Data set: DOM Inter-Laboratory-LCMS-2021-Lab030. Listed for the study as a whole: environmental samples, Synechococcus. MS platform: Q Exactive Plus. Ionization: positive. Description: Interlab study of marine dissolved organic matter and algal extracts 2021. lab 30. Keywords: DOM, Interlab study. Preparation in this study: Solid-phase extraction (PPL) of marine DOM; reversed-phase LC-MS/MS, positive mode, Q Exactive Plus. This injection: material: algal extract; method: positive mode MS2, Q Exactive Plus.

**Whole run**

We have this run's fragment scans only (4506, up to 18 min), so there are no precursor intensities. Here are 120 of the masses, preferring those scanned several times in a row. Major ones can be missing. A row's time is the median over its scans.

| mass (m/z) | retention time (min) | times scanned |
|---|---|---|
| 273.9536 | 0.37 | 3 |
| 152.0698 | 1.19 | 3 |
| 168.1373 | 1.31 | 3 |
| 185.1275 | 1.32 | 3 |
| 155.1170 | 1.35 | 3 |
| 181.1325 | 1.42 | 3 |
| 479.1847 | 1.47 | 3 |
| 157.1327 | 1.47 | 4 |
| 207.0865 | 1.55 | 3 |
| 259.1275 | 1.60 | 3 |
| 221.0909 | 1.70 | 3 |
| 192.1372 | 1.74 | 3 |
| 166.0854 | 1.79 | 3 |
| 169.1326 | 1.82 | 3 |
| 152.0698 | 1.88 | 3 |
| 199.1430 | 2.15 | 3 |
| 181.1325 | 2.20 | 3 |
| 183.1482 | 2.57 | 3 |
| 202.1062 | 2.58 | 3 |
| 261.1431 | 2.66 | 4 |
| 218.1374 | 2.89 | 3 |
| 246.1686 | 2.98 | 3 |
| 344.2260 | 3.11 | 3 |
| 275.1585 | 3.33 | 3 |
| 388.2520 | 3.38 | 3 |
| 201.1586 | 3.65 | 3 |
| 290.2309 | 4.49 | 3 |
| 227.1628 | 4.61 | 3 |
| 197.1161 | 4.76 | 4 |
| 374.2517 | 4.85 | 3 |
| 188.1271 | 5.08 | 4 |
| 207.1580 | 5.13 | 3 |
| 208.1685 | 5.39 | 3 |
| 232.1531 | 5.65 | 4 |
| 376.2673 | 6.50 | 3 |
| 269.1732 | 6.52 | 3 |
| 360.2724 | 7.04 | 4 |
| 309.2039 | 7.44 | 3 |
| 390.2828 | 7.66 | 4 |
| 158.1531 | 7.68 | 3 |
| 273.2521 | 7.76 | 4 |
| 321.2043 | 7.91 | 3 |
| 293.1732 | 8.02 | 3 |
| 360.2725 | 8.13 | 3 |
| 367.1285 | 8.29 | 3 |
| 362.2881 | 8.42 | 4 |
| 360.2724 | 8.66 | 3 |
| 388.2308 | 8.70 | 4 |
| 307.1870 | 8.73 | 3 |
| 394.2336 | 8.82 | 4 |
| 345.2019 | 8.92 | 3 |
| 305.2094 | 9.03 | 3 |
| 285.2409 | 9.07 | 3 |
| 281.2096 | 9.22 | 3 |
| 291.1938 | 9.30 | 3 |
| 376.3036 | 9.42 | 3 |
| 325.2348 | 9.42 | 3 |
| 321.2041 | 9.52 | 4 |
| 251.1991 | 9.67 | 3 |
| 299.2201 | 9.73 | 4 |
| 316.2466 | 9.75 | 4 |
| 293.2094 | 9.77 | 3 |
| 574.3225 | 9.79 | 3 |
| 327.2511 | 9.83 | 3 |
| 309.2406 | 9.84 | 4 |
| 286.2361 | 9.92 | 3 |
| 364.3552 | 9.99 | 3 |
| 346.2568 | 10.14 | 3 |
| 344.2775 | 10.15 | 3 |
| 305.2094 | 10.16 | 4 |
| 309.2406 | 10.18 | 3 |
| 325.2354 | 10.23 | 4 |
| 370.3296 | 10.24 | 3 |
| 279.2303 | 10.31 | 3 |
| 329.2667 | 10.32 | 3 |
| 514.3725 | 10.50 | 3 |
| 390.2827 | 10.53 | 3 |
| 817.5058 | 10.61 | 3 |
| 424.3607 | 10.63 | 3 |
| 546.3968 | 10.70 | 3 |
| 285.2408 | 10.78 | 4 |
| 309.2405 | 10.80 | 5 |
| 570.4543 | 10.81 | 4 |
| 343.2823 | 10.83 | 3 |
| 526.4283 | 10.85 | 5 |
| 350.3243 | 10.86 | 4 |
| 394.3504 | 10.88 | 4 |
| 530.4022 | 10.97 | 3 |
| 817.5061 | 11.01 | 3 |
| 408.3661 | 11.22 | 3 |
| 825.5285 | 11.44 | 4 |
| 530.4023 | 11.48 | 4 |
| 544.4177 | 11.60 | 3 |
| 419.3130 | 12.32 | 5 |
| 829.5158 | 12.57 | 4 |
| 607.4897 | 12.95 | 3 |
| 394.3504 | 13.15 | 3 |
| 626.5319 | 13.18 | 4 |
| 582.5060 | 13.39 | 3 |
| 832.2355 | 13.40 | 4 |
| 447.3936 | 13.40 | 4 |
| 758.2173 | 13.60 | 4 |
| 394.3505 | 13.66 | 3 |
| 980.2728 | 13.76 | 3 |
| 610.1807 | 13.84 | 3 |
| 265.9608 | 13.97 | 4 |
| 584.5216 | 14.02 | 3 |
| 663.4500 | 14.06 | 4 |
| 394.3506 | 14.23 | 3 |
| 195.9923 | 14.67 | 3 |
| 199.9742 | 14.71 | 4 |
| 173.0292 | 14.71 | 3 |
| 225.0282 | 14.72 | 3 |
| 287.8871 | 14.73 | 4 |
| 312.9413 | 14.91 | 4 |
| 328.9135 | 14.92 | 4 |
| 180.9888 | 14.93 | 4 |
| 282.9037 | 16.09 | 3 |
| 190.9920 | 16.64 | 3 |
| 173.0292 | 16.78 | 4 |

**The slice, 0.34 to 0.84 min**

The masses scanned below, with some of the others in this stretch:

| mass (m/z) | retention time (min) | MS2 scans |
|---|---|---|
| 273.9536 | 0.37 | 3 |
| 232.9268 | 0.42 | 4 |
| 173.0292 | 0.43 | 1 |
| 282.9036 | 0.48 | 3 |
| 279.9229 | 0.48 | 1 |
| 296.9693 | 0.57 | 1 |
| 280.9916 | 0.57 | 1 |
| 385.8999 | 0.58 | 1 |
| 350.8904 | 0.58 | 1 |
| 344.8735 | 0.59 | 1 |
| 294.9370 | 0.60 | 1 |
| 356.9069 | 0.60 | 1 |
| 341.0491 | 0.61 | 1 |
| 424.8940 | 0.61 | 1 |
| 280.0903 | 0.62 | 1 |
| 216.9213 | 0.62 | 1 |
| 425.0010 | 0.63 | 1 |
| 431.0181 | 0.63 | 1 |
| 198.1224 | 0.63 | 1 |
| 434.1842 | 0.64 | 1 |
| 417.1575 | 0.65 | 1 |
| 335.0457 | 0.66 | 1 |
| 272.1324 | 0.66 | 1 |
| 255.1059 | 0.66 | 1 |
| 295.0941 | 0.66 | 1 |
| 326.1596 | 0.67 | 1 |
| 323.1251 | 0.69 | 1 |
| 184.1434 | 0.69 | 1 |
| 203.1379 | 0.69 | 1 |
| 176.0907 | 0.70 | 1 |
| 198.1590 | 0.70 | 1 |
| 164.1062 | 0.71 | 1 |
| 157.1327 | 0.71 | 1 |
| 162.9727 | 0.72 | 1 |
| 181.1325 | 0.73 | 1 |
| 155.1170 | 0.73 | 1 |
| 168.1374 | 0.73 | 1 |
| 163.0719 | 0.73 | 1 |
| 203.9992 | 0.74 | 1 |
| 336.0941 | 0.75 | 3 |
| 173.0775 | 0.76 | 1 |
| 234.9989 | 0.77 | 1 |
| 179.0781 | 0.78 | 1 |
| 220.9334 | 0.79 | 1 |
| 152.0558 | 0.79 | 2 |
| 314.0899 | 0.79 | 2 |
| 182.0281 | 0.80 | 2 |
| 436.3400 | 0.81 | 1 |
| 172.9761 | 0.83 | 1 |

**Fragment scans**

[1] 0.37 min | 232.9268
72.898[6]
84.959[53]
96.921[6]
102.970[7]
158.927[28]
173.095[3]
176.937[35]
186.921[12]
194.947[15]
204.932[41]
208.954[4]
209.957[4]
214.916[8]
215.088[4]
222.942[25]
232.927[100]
Likely inorganic or metal-containing ion. (p = 0.80)

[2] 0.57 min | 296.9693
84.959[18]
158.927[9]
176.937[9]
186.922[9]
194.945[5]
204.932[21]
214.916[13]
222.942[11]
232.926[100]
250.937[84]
Likely inorganic or metal-containing ion. (p = 0.80)

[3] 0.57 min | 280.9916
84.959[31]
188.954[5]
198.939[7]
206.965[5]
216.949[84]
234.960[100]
Likely inorganic or metal-containing ion. (p = 0.80)

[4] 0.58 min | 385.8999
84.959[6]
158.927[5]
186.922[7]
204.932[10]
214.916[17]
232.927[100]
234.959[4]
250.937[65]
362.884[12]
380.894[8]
Likely inorganic or metal-containing ion. (p = 0.80)

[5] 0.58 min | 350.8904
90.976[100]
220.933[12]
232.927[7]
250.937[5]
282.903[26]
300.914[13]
Likely inorganic or metal-containing ion. (p = 0.80)

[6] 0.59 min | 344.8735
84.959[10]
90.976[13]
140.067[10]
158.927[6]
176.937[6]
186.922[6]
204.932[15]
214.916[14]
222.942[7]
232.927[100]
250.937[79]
Likely inorganic or metal-containing ion. (p = 0.80)

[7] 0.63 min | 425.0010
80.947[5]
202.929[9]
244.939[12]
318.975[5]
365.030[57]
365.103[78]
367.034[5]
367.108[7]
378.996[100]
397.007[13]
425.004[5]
Precursor loses CO to 397.007, CH2O2 to 378.996, C6H12O6 to 244.939. No formula scored well. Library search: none.

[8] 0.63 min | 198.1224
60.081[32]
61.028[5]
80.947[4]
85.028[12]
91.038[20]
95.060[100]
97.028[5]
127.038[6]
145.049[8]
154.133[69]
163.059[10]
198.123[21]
Likely Hercynine, C[N+](C)(C)C(Cc1cnc[nH]1)C(=O)[O-] (C9H15N3O2, [M+H]+). (p = 0.74).
Assigned peaks:
m/z 60.081 C3H10N+ protonated trimethylamine
m/z 61.028 C2H5O2+
m/z 85.028 C4H5O2+
m/z 95.060 C5H7N2+
m/z 97.028 C5H5O2+
m/z 154.133 C8H16N3+
m/z 198.123 C9H16N3O2+ precursor
Candidates for C9H15N3O2 [M+H]+, with the chance of each:
Hercynine, C[N+](C)(C)C(Cc1cnc[nH]1)C(=O)[O-] 74%
none of these 26%

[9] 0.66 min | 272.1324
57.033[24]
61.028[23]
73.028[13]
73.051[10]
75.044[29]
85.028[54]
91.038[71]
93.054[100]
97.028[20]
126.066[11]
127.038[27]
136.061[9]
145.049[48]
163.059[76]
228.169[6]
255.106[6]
Tentatively 2-(alpha-galactosyl)glycerol, OCC(CO)OC1OC(CO)C(O)C(O)C1O or a related isomer (C9H18O8, [M+NH4]+). (p = 0.62). Class: Glycerolipids.
Assigned peaks:
m/z 57.033 C3H5O+
m/z 61.028 C2H5O2+
m/z 73.028 C3H5O2+
m/z 75.044 C3H7O2+
m/z 85.028 C4H5O2+
m/z 91.038 C3H7O3+
m/z 93.054 C3H9O3+
m/z 97.028 C5H5O2+
m/z 127.038 C6H7O3+
m/z 145.049 C6H9O4+
m/z 163.059 C6H11O5+
m/z 255.106 C9H19O8+

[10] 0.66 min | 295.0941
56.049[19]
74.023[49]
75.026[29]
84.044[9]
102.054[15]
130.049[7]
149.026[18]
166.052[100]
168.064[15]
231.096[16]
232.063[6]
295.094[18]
Tentatively gamma-Glutamyl-methionine sulfoxide, C[S+]([O-])CCC(NC(=O)CCC(N)C(=O)O)C(=O)O (C10H18N2O6S, [M+H]+). (p = 0.55). Class: Carboxylic acids and derivatives.
Assigned peaks:
m/z 56.049 C3H6N+
m/z 74.023 C2H4NO2+
m/z 75.026 C3H7S+
m/z 84.044 C4H6NO+
m/z 102.054 C4H8NO2+
m/z 130.049 C5H8NO3+
m/z 149.026 C5H9O3S+
m/z 166.052 C5H12NO3S+
m/z 168.064 C8H10NO3+
m/z 231.096 C9H15N2O5+
m/z 232.063 C9H14NO4S+
m/z 295.094 C10H19N2O6S+ precursor
Candidates for C10H18N2O6S [M+H]+, with the chance of each:
gamma-Glutamyl-methionine sulfoxide, C[S+]([O-])CCC(NC(=O)CCC(N)C(=O)O)C(=O)O 55%
C[S+]([O-])CCC(NC(=O)C(N)CCC(=O)O)C(=O)O 4%
none of these 41%

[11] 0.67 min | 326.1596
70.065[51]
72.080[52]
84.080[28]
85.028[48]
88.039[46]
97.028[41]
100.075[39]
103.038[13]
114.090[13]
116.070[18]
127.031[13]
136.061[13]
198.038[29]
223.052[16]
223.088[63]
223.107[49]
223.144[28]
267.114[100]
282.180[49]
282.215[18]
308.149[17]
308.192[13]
Precursor loses H2O to 308.149. By mass alone: 136.061 C5H6N5+, 116.070 C5H10NO2+, 114.090 C6H12NO+, 103.038 C4H7O3+, 100.075 C5H10NO+, 97.028 C5H5O2+, 88.039 C3H6NO2+, 85.028 C4H5O2+, 84.080 C5H10N+, 72.080 C4H10N+, 70.065 C4H8N+. No formula scored well. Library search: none.

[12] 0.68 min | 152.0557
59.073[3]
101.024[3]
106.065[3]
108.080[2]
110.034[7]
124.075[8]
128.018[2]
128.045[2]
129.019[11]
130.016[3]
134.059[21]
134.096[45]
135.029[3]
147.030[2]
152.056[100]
Composition C5H6N5O+; not identified further. This scan alone may not settle the call.

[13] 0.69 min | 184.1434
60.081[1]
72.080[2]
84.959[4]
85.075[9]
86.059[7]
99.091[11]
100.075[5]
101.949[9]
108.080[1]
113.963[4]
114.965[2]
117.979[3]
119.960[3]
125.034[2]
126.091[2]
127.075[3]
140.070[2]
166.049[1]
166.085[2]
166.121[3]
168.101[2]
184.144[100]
Best ion formula, uncertain: C9H18N3O+. The call may need more than this one scan.

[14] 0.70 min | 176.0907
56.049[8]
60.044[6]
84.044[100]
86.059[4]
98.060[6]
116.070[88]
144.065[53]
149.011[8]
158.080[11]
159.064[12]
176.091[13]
Tentatively dimethyl 2-aminopentanedioate, COC(=O)CCC(N)C(=O)OC (C7H13NO4, [M+H]+). (p = 0.69). Class: Carboxylic acids and derivatives.
Assigned peaks:
m/z 56.049 C3H6N+
m/z 60.044 C2H6NO+
m/z 84.044 C4H6NO+
m/z 86.059 C4H8NO+
m/z 98.060 C5H8NO+
m/z 116.070 C5H10NO2+
m/z 144.065 C6H10NO3+
m/z 158.080 C7H12NO3+
m/z 159.064 C7H11O4+
m/z 176.091 C7H14NO4+ precursor
Candidates for C7H13NO4 [M+H]+, with the chance of each:
dimethyl 2-aminopentanedioate, COC(=O)CCC(N)C(=O)OC 69%
none of these 31%

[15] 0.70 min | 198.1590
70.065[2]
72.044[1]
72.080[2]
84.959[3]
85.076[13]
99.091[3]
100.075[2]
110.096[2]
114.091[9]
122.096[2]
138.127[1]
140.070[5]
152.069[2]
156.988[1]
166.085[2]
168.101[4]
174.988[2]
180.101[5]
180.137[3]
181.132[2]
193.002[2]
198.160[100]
Best ion formula, uncertain: C10H20N3O+. (p = 0.65).
Assigned peaks:
m/z 70.065 C4H8N+
m/z 72.044 C3H6NO+
m/z 72.080 C4H10N+
m/z 85.076 C4H9N2+
m/z 99.091 C5H11N2+
m/z 100.075 C5H10NO+
m/z 110.096 C7H12N+
m/z 114.091 C6H12NO+
m/z 122.096 C8H12N+
m/z 138.127 C9H16N+
m/z 181.132 C10H17N2O+
m/z 198.160 C10H20N3O+ precursor

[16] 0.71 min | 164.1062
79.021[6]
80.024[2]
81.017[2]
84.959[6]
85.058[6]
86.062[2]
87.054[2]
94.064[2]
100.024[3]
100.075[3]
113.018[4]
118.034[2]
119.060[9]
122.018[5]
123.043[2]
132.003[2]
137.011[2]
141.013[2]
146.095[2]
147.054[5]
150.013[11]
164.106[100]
Best ion formula, uncertain: C10H14NO+.

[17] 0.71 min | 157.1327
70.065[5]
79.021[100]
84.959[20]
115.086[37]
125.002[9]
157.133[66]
Precursor loses C3H6 to 115.086. By mass alone: 115.086 C5H11N2O+. No formula scored well. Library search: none.

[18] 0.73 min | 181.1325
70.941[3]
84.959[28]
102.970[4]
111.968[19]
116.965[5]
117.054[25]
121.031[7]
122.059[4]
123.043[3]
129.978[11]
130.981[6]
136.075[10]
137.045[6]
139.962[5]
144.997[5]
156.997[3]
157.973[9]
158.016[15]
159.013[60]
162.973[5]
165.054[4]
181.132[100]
Precursor loses C2H7N to 136.075. By mass alone: 136.075 C8H10NO+, 122.059 C7H8NO+. No formula scored well. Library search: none.

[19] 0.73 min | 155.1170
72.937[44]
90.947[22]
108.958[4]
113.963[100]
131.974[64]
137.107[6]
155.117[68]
Best ion formula, uncertain: C8H15N2O+. The call may need more than this one scan. Some main peaks are unassigned, so the spectrum may be mixed.

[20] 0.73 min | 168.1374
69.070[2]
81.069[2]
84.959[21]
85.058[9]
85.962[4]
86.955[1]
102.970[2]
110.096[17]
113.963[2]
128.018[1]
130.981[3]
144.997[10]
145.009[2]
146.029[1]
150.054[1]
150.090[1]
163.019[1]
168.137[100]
Best ion formula, uncertain: C10H18NO+.

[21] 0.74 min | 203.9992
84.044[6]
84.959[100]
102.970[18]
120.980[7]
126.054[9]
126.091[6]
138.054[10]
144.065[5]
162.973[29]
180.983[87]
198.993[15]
Likely inorganic or metal-containing ion. (p = 0.80)

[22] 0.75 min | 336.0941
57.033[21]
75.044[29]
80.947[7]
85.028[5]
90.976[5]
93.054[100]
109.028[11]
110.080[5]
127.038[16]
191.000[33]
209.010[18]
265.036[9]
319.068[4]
Tentatively O=S(=O)(O)CC1OC(OCC(O)CO)C(O)C(O)C1O or a related isomer (C9H18O10S, [M+NH4]+). (p = 0.68). Class: Glycerolipids.
Assigned peaks:
m/z 57.033 C3H5O+
m/z 75.044 C3H7O2+
m/z 85.028 C4H5O2+
m/z 93.054 C3H9O3+
m/z 109.028 C6H5O2+
m/z 127.038 C6H7O3+
m/z 191.000 C6H7O5S+
m/z 209.010 C6H9O6S+
m/z 265.036 C9H13O7S+
m/z 319.068 C9H19O10S+

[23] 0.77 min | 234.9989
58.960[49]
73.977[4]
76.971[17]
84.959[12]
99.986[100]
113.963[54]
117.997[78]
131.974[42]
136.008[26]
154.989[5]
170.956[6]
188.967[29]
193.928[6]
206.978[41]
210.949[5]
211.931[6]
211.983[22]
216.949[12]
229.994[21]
Likely inorganic or metal-containing ion. (p = 0.80)

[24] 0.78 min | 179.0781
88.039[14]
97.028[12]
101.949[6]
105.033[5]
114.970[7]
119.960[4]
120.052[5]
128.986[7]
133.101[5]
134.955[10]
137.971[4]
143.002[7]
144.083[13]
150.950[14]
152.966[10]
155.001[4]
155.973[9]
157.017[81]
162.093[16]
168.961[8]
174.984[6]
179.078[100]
By mass alone: 97.028 C5H5O2+, 88.039 C3H6NO2+. No formula scored well. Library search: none.

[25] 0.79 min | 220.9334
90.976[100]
Likely inorganic or metal-containing ion. (p = 0.65)

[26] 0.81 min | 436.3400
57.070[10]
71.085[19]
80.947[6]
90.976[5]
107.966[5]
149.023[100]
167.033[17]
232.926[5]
Ion C26H46NO4+, likely [M+NH4]+ of C26H42O4; structure open. (p = 0.91). Class: Benzene and substituted derivatives.
Assigned peaks:
m/z 57.070 C4H9+
m/z 71.085 C5H11+
m/z 149.023 C8H5O3+
m/z 167.033 C8H7O4+
Candidates for C26H42O4 [M+NH4]+, with the chance of each:
Dinonyl phthalate, CCCCCCCCCOC(=O)c1ccccc1C(=O)OCCCCCCCCC 11%
Octyl decyl phthalate, CCCCCCCCCCOC(=O)c1ccccc1C(=O)OCCCCCCCC 5%
1-O-heptyl 2-O-undecyl benzene-1,2-dicarboxylate, CCCCCCCCCCCOC(=O)c1ccccc1C(=O)OCCCCCCC 4%
bis(2-ethylheptyl) benzene-1,2-dicarboxylate, CCCCCC(CC)COC(=O)c1ccccc1C(=O)OCC(CC)CCCCC 3%
none of these 77%

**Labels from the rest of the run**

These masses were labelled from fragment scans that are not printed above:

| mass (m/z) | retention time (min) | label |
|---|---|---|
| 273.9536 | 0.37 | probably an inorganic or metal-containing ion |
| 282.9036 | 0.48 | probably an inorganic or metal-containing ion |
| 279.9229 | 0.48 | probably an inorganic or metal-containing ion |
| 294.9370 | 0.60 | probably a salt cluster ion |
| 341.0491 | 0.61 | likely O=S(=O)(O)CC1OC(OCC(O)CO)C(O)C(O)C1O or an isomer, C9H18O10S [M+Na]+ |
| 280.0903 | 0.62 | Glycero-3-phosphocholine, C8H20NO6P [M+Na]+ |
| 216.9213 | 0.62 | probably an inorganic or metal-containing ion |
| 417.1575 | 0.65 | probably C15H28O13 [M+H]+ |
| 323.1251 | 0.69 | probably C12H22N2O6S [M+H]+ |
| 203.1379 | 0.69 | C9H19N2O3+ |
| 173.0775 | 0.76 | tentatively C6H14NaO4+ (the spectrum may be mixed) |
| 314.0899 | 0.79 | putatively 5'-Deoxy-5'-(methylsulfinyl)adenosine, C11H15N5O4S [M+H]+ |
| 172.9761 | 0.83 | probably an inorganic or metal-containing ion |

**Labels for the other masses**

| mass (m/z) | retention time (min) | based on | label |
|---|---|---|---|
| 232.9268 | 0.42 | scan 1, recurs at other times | probably an inorganic or metal-containing ion (perhaps background, or a peak's tail) |
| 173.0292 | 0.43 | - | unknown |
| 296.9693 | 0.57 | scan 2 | probably an inorganic or metal-containing ion |
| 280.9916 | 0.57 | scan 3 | probably an inorganic or metal-containing ion |
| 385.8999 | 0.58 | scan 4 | probably an inorganic or metal-containing ion |
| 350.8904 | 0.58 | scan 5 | probably an inorganic or metal-containing ion |
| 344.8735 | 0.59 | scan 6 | probably an inorganic or metal-containing ion |
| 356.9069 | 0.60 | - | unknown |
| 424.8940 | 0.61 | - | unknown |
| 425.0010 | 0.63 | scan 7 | unknown |
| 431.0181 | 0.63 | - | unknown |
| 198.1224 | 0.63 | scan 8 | likely Hercynine, C9H15N3O2 [M+H]+ |
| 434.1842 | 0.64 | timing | probably [M+NH4]+ of the molecule that gives 417.1575 (C15H28O13) |
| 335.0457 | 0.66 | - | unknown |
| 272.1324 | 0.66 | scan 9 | tentatively 2-(alpha-galactosyl)glycerol or an isomer, C9H18O8 [M+NH4]+ |
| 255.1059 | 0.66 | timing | probably [M+H]+ of the molecule that gives 272.1324 (tentatively 2-(alpha-galactosyl)glycerol or an isomer) |
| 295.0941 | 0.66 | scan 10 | tentatively gamma-Glutamyl-methionine sulfoxide, C10H18N2O6S [M+H]+ |
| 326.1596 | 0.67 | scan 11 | unknown |
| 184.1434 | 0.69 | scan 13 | tentatively C9H18N3O+ |
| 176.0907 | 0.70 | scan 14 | tentatively dimethyl 2-aminopentanedioate, C7H13NO4 [M+H]+ |
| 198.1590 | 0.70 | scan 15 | tentatively C10H20N3O+ |
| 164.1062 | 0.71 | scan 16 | tentatively C10H14NO+ |
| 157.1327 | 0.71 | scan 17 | unknown |
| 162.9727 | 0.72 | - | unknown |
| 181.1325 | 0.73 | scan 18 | unknown |
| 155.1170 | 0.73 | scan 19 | tentatively C8H15N2O+ (the spectrum may be mixed) |
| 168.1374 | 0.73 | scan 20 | tentatively C10H18NO+ |
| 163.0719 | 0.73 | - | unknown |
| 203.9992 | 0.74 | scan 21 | probably an inorganic or metal-containing ion |
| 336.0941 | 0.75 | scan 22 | tentatively O=S(=O)(O)CC1OC(OCC(O)CO)C(O)C(O)C1O or an isomer, C9H18O10S [M+NH4]+ |
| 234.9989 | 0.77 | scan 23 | probably an inorganic or metal-containing ion |
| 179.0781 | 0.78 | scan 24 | unknown |
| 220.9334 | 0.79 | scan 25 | probably an inorganic or metal-containing ion |
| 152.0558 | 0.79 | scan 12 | probably C5H6N5O+ |
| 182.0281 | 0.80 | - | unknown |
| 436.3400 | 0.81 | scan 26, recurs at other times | probably C26H42O4 [M+NH4]+ (perhaps background, or a peak's tail) |

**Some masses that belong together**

- At 0.65 min, 2 masses probably come from one molecule, C15H28O13: 417.1575 [M+H]+ and 434.1842 [M+NH4]+.
- At 0.66 min, 2 masses probably come from one molecule, tentatively 2-(alpha-galactosyl)glycerol or an isomer (C9H18O8): 272.1324 [M+NH4]+ and 255.1059 [M+H]+.